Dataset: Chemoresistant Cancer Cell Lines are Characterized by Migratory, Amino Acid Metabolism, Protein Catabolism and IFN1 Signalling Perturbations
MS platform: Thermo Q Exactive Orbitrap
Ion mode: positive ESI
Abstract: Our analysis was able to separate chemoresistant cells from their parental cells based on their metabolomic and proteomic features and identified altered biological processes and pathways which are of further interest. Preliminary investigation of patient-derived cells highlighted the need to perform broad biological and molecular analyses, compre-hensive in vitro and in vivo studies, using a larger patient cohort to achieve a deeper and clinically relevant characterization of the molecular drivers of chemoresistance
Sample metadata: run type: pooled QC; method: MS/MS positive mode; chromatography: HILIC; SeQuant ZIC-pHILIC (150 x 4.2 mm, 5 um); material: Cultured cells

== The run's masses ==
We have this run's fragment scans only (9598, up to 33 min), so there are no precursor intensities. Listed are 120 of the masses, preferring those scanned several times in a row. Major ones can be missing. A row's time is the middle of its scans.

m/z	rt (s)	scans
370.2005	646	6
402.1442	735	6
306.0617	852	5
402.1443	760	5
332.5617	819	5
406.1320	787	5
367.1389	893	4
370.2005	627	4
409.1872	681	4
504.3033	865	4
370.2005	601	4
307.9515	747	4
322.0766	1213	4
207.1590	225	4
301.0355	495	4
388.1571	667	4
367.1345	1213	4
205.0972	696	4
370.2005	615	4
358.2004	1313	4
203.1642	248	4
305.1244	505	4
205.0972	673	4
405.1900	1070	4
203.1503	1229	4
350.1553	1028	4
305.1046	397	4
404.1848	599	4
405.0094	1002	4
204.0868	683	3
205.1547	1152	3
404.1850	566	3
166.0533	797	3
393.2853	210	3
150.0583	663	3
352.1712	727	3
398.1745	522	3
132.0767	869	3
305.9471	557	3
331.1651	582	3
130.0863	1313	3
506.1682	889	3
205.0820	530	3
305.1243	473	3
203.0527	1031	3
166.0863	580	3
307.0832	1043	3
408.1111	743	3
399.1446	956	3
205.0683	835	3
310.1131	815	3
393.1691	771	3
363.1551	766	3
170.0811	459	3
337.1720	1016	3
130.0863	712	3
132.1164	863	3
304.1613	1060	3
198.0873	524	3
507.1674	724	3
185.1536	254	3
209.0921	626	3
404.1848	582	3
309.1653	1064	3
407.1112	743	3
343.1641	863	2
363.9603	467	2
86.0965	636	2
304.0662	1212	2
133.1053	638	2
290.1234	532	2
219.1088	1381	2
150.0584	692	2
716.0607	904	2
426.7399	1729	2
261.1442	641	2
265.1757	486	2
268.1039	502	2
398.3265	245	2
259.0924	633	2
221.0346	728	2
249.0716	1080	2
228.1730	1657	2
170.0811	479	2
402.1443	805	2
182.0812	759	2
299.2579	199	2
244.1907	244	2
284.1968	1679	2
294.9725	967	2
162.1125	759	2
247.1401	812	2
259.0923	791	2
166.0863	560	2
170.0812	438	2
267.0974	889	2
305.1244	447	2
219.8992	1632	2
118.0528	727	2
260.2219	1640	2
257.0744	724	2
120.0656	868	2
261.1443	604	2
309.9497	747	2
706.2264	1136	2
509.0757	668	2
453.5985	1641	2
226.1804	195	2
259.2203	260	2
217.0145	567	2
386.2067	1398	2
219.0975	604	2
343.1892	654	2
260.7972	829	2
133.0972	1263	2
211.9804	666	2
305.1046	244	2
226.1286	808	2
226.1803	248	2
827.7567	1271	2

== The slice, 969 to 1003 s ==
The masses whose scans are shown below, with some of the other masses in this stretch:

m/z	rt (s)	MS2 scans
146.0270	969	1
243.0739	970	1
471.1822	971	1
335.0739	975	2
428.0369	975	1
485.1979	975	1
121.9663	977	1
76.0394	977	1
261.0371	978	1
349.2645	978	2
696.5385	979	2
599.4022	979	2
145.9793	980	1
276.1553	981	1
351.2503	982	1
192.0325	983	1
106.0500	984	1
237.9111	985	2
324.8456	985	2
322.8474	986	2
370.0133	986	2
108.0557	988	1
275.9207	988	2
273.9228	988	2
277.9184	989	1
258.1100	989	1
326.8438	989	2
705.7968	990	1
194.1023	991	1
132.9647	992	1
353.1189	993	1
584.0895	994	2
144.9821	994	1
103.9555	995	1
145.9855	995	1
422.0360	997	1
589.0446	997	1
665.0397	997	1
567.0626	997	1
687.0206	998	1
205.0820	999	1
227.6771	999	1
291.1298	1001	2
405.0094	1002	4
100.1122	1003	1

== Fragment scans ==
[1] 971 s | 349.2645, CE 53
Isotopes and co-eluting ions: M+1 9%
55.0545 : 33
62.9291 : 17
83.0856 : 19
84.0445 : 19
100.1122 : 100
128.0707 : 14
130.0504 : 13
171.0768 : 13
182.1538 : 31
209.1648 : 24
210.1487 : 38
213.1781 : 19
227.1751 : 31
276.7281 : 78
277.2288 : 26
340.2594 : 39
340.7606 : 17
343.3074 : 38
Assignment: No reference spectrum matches. Formula: undetermined. Small ions: 130.0504 C5H8NO3+, 128.0707 C6H10NO2+, 100.1122 C6H14N+, 84.0445 C4H6NO+, 83.0856 C6H11+, 55.0545 C4H7+. Commonly read as 84.0445 (glutamate or glutamine fragment), though other structures fit.

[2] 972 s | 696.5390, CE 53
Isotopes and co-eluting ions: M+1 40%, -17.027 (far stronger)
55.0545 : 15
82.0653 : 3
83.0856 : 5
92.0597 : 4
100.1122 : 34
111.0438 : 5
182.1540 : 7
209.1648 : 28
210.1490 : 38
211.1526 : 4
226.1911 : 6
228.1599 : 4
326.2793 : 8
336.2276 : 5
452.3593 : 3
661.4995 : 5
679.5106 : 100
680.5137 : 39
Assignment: [M+NH4]+ of C36H66N6O6; a weak lead is O=C1CCCCC(=O)NCCCCCCNC(=O)CCCCC(=O)NCCCCCCNC(=O)CCCCC(=O)NCCCCCCN1 or something close to it.
Assigned peaks:
  m/z 679.5106 C36H67N6O6+ (NH3 lost)
  m/z 336.2276 C18H30N3O3+
  m/z 228.1599 C12H22NO3+
  m/z 226.1911 C12H24N3O+
  m/z 210.1490 C12H20NO2+
  m/z 209.1648 C12H21N2O+
  m/z 182.1540 C11H20NO+
  m/z 111.0438 C6H7O2+
  m/z 100.1122 C6H14N+
  m/z 83.0856 C6H11+
  m/z 55.0545 C4H7+
Chance of each structure for C36H66N6O6 [M+NH4]+:
  O=C1CCCCC(=O)NCCCCCCNC(=O)CCCCC(=O)NCCCCCCNC(=O)CCCCC(=O)NCCCCCCN1, p=36%
  other, p=64%

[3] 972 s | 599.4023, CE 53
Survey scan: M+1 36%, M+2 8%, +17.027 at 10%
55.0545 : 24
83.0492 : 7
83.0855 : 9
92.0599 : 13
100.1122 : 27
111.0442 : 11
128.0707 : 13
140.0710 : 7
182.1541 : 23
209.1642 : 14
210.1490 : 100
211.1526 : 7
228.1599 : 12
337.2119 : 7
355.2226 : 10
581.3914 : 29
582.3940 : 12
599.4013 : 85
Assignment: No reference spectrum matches. Ranked ion formulas (unconfirmed): C33H56N2NaO6+, score 0.09. Losses from the precursor: H2O to 581.3914. Small ions: 140.0710 C7H10NO2+, 128.0707 C6H10NO2+, 111.0442 C6H7O2+, 100.1122 C6H14N+, 83.0855 C6H11+, 83.0492 C5H7O+, 55.0545 C4H7+.

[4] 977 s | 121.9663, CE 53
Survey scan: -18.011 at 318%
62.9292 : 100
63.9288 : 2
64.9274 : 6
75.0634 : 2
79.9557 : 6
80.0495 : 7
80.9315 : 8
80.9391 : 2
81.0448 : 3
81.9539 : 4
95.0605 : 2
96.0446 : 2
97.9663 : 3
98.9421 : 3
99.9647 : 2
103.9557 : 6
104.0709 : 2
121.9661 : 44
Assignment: Reads as inorganic or metal-containing ion.

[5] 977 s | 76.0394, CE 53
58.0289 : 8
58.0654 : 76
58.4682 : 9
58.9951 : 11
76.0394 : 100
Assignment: The ion is C2H6NO2+.

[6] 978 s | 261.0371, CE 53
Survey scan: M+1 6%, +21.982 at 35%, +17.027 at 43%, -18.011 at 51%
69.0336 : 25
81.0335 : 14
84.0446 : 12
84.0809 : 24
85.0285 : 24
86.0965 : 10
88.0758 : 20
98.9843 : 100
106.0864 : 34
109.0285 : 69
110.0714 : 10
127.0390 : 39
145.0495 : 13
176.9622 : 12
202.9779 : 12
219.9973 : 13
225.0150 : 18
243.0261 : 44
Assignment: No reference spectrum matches. Formula: undetermined. Losses from the precursor: H2O to 243.0261, 2 H2O to 225.0150, C6H10O5 to 98.9843. Small ions: 127.0390 C6H7O3+, 110.0714 C5H8N3+, 109.0285 C6H5O2+, 106.0864 C4H12NO2+, 85.0285 C4H5O2+, 84.0809 C5H10N+, 84.0446 C4H6NO+, 81.0335 C5H5O+, 69.0336 C4H5O+. Commonly read as 84.0809 (lysine or pipecolate immonium), though other structures fit.

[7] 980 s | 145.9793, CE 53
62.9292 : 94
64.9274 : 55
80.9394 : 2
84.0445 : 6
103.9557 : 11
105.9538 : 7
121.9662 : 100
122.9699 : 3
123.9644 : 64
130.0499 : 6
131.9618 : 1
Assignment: Reads as inorganic or metal-containing ion. The spectrum may be mixed.

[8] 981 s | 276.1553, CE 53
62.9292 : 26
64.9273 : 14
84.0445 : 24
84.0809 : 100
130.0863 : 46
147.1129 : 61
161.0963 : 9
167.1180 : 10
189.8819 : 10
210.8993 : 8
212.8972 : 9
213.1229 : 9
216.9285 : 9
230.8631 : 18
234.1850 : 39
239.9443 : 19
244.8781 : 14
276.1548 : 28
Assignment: [M+H]+ of C11H21N3O5; probably NC(CCCCNC(=O)CCC(N)C(=O)O)C(=O)O or a near isomer. Likely class: Carboxylic acids and derivatives. The spectrum may be mixed.
Assigned peaks:
  m/z 276.1548 C11H22N3O5+ precursor
  m/z 213.1229 C10H17N2O3+ (CH5NO2 lost)
  m/z 167.1180 C9H15N2O+
  m/z 147.1129 C6H15N2O2+
  m/z 130.0863 C6H12NO2+
  m/z 84.0809 C5H10N+
  m/z 84.0445 C4H6NO+
Chance of each structure for C11H21N3O5 [M+H]+:
  NC(CCCCNC(=O)CCC(N)C(=O)O)C(=O)O, p=47%
  gamma-Glutamyllysine, NCCCCC(NC(=O)CCC(N)C(=O)O)C(=O)O, p=18%
  lysylglutamic acid, NCCCCC(N)C(=O)NC(CCC(=O)O)C(=O)O, p=7%
  other, p=28%

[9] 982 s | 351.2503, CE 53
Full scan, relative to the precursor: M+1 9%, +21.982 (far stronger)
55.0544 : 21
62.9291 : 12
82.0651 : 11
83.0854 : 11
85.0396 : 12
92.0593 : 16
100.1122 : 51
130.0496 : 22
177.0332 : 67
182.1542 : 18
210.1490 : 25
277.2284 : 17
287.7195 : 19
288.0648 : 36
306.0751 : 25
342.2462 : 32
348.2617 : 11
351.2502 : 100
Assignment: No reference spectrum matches. Formula: undetermined. Small ions: 130.0496 C5H8NO3+, 100.1122 C6H14N+, 85.0396 C3H5N2O+, 83.0854 C6H11+, 82.0651 C5H8N+, 55.0544 C4H7+.

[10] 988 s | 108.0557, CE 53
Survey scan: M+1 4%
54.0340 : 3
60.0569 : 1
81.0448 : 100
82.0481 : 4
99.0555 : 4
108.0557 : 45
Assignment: C5H6N3+; most likely C5H5N3 as [M+H]+. No structure assigned.
Assigned peaks:
  m/z 108.0557 C5H6N3+ precursor
  m/z 81.0448 C4H5N2+ (HCN lost)
Chance of each structure for C5H5N3 [M+H]+:
  2-(1H-imidazol-5-yl)acetonitrile, N#CCc1cnc[nH]1, p=41%
  other, p=59%

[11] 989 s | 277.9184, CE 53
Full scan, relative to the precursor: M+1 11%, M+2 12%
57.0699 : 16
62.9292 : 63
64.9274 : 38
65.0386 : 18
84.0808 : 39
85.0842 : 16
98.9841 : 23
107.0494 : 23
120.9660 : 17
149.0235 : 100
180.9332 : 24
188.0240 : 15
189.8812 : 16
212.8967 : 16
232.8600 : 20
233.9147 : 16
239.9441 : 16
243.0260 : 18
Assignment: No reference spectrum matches. Formula: undetermined. Losses from the precursor: C2H7N to 232.8600. Small ions: 65.0386 C5H5+, 57.0699 C4H9+.

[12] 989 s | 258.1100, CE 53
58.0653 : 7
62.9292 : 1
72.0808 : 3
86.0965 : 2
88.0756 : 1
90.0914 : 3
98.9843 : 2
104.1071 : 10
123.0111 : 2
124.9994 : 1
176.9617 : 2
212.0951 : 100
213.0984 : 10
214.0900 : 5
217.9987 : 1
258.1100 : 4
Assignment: The ion is C8H21NO6P+. Much of the strong signal is not assigned to this ion.

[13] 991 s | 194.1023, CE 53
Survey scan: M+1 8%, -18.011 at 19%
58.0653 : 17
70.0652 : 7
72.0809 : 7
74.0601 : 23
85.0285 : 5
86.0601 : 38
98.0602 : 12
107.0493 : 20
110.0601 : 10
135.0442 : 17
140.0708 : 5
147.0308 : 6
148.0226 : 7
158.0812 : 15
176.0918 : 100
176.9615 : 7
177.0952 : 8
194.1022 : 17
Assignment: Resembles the [M+H]+ spectrum of Kanosamine (NC(C(O)C=O)C(O)C(O)CO, m/z 180.0866); the precursor differs by +CH2. That gives C7H15NO5 ([M+H]+). The formula is firmer than the structure.
Assigned peaks:
  m/z 194.1022 C7H16NO5+ precursor
  m/z 176.0918 C7H14NO4+ (H2O lost)
  m/z 158.0812 C7H12NO3+ (2 H2O lost)
  m/z 140.0708 C7H10NO2+ (3 H2O lost)
  m/z 110.0601 C6H8NO+
  m/z 98.0602 C5H8NO+
  m/z 86.0601 C4H8NO+
  m/z 85.0285 C4H5O2+
  m/z 74.0601 C3H8NO+
  m/z 72.0809 C4H10N+
  m/z 70.0652 C4H8N+
  m/z 58.0653 C3H8N+

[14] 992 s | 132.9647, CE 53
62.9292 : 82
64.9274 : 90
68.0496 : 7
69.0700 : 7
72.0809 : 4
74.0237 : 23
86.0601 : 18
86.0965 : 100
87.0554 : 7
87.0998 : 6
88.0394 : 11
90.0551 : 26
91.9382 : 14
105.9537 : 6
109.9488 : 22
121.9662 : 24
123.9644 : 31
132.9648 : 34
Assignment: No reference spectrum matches. Formula: undetermined.

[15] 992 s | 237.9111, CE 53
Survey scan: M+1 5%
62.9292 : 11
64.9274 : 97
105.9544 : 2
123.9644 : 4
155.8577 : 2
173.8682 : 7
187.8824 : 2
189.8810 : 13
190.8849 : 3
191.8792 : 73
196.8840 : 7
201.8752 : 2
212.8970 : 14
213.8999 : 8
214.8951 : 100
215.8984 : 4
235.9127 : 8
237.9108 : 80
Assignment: Reads as inorganic or metal-containing ion.

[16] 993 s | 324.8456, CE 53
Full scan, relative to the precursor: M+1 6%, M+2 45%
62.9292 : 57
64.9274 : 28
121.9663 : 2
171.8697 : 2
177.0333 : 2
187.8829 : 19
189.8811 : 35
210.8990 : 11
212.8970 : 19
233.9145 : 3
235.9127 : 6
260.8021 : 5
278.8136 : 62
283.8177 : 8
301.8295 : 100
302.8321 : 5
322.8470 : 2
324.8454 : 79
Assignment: Reads as inorganic or metal-containing ion.

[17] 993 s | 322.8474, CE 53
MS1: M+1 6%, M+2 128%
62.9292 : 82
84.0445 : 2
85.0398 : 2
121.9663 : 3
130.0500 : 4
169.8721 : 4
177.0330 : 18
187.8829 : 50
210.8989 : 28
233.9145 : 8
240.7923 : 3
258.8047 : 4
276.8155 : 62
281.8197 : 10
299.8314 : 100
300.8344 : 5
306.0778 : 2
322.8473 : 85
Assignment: Reads as inorganic or metal-containing ion.

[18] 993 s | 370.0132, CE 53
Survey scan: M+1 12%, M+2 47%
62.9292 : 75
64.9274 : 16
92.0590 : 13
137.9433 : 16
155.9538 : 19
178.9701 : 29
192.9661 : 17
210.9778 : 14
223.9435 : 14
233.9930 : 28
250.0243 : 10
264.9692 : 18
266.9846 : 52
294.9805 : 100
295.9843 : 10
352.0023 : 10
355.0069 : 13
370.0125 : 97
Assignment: Reads as inorganic or metal-containing ion.

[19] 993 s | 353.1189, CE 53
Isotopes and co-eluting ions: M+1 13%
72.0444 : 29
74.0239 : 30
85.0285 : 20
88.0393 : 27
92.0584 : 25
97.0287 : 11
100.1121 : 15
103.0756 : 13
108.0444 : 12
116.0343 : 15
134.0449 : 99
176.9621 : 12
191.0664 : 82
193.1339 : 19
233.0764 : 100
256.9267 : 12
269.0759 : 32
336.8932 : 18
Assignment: Tentative composition C12H21N2O10+.
Assigned peaks:
  m/z 233.0764 C8H13N2O6+
  m/z 191.0664 C6H11N2O5+
  m/z 134.0449 C4H8NO4+
  m/z 116.0343 C4H6NO3+
  m/z 108.0444 C6H6NO+
  m/z 103.0756 C5H11O2+
  m/z 100.1121 C6H14N+
  m/z 97.0287 C5H5O2+
  m/z 88.0393 C3H6NO2+
  m/z 85.0285 C4H5O2+
  m/z 74.0239 C2H4NO2+
  m/z 72.0444 C3H6NO+

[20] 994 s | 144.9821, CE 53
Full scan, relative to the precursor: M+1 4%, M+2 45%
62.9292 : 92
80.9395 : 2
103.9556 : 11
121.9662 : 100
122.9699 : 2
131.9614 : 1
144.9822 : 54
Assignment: Reads as inorganic or metal-containing ion.

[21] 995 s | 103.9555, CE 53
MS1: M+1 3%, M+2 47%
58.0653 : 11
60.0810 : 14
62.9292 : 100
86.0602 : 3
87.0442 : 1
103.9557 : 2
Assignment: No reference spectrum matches. Formula: undetermined.

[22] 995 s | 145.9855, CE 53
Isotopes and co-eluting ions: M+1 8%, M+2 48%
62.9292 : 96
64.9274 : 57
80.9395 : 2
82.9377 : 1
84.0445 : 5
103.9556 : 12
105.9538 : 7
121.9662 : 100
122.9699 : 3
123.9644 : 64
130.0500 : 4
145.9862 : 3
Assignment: Reads as inorganic or metal-containing ion.

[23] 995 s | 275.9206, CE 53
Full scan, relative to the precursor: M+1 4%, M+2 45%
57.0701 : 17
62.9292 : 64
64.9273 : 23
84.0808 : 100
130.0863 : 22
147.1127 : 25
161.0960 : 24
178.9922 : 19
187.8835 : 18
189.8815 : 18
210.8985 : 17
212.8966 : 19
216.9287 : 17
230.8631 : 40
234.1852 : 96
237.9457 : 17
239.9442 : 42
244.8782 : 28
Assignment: Reads as inorganic or metal-containing ion.

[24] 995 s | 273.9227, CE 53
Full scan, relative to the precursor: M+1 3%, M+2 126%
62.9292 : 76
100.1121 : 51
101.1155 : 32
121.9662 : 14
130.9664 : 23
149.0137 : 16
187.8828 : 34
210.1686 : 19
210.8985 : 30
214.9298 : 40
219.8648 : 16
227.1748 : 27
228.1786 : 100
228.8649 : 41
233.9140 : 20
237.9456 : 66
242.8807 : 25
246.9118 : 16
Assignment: Reads as inorganic or metal-containing ion.

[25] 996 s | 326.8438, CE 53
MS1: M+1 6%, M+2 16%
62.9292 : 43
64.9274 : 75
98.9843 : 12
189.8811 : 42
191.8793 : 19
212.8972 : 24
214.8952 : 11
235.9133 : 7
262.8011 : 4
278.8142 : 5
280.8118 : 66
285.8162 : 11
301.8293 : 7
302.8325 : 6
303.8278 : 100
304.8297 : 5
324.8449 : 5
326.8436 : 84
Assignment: Reads as inorganic or metal-containing ion.

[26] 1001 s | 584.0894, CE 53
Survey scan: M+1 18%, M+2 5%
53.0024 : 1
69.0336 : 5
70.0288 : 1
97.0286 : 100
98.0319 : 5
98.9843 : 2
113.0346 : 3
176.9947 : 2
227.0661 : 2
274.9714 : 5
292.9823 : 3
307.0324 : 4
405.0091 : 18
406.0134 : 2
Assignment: Level 2: Uridine diphosphate glucose | C15H24N2O17P2 | [M+NH4]+ | O=c1ccn(C2OC(COP(=O)(O)OP(=O)(O)OC3OC(CO)C(O)C(O)C3O)C(O)C2O)c(=O)[nH]1 Stereochemistry is not determined.
Assigned peaks:
  m/z 405.0091 C9H15N2O12P2+
  m/z 307.0324 C9H12N2O8P+
  m/z 292.9823 C5H11O10P2+
  m/z 274.9714 C5H9O9P2+
  m/z 227.0661 C9H11N2O5+
  m/z 176.9947 C5H6O5P+
  m/z 113.0346 C4H5N2O2+
  m/z 97.0286 C5H5O2+

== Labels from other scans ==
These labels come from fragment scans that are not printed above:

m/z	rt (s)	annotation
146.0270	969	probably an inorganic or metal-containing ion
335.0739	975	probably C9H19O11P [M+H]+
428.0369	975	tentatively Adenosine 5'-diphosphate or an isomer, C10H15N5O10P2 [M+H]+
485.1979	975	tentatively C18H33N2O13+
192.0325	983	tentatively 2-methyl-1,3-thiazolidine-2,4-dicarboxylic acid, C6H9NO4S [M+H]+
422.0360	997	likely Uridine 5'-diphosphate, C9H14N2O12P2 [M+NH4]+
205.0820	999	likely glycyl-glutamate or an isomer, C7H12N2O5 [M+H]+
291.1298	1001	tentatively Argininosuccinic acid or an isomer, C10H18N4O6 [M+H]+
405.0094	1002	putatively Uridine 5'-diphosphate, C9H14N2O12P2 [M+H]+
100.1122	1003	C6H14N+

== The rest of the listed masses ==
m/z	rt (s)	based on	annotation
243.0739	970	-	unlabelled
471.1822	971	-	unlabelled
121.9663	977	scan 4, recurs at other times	probably an inorganic or metal-containing ion (perhaps background, or a peak's tail)
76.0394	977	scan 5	probably C2H6NO2+
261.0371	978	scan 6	unlabelled
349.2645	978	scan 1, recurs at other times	unlabelled (perhaps background, or a peak's tail)
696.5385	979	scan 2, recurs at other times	tentatively O=C1CCCCC(=O)NCCCCCCNC(=O)CCCCC(=O)NCCCCCCNC(=O)CCCCC(=O)NCCCCCCN1 or an isomer, C36H66N6O6 [M+NH4]+, usually a lab contaminant (perhaps background, or a peak's tail)
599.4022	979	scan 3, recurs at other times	unlabelled (perhaps background, or a peak's tail)
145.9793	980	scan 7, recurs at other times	probably an inorganic or metal-containing ion (perhaps background, or a peak's tail)
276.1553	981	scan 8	likely NC(CCCCNC(=O)CCC(N)C(=O)O)C(=O)O or an isomer, C11H21N3O5 [M+H]+ (the spectrum may be mixed)
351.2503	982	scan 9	unlabelled
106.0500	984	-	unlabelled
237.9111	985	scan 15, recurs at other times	probably an inorganic or metal-containing ion (perhaps background, or a peak's tail)
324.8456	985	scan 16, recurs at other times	probably an inorganic or metal-containing ion (perhaps background, or a peak's tail)
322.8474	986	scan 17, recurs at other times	probably an inorganic or metal-containing ion (perhaps background, or a peak's tail)
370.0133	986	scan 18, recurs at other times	probably an inorganic or metal-containing ion (perhaps background, or a peak's tail)
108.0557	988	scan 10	probably C5H5N3 [M+H]+
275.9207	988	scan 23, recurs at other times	probably an inorganic or metal-containing ion (perhaps background, or a peak's tail)
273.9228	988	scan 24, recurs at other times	probably an inorganic or metal-containing ion (perhaps background, or a peak's tail)
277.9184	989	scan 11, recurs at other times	unlabelled (perhaps background, or a peak's tail)
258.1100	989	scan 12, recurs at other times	probably C8H21NO6P+ (the spectrum may be mixed) (perhaps background, or a peak's tail)
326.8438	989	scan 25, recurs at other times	probably an inorganic or metal-containing ion (perhaps background, or a peak's tail)
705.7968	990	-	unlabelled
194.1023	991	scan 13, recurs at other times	probably C7H15NO5 [M+H]+ (perhaps background, or a peak's tail)
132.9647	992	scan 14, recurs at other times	unlabelled (perhaps background, or a peak's tail)
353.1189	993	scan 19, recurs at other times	tentatively C12H21N2O10+ (perhaps background, or a peak's tail)
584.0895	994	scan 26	putatively Uridine diphosphate glucose or an isomer, C15H24N2O17P2 [M+NH4]+
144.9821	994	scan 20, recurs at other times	probably an inorganic or metal-containing ion (perhaps background, or a peak's tail)
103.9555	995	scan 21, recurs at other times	unlabelled (perhaps background, or a peak's tail)
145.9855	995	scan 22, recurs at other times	probably an inorganic or metal-containing ion (perhaps background, or a peak's tail)
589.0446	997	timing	probably [M+Na]+ of the molecule that gives 584.0895 (putatively Uridine diphosphate glucose or an isomer)
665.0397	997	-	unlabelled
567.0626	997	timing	probably [M+H]+ of the molecule that gives 584.0895 (putatively Uridine diphosphate glucose or an isomer)
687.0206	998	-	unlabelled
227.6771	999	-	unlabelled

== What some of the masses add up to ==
- At 994 s, 3 masses probably come from one molecule, putatively Uridine diphosphate glucose or an isomer (C15H24N2O17P2): 584.0895 [M+NH4]+, 567.0626 [M+H]+ and 589.0446 [M+Na]+.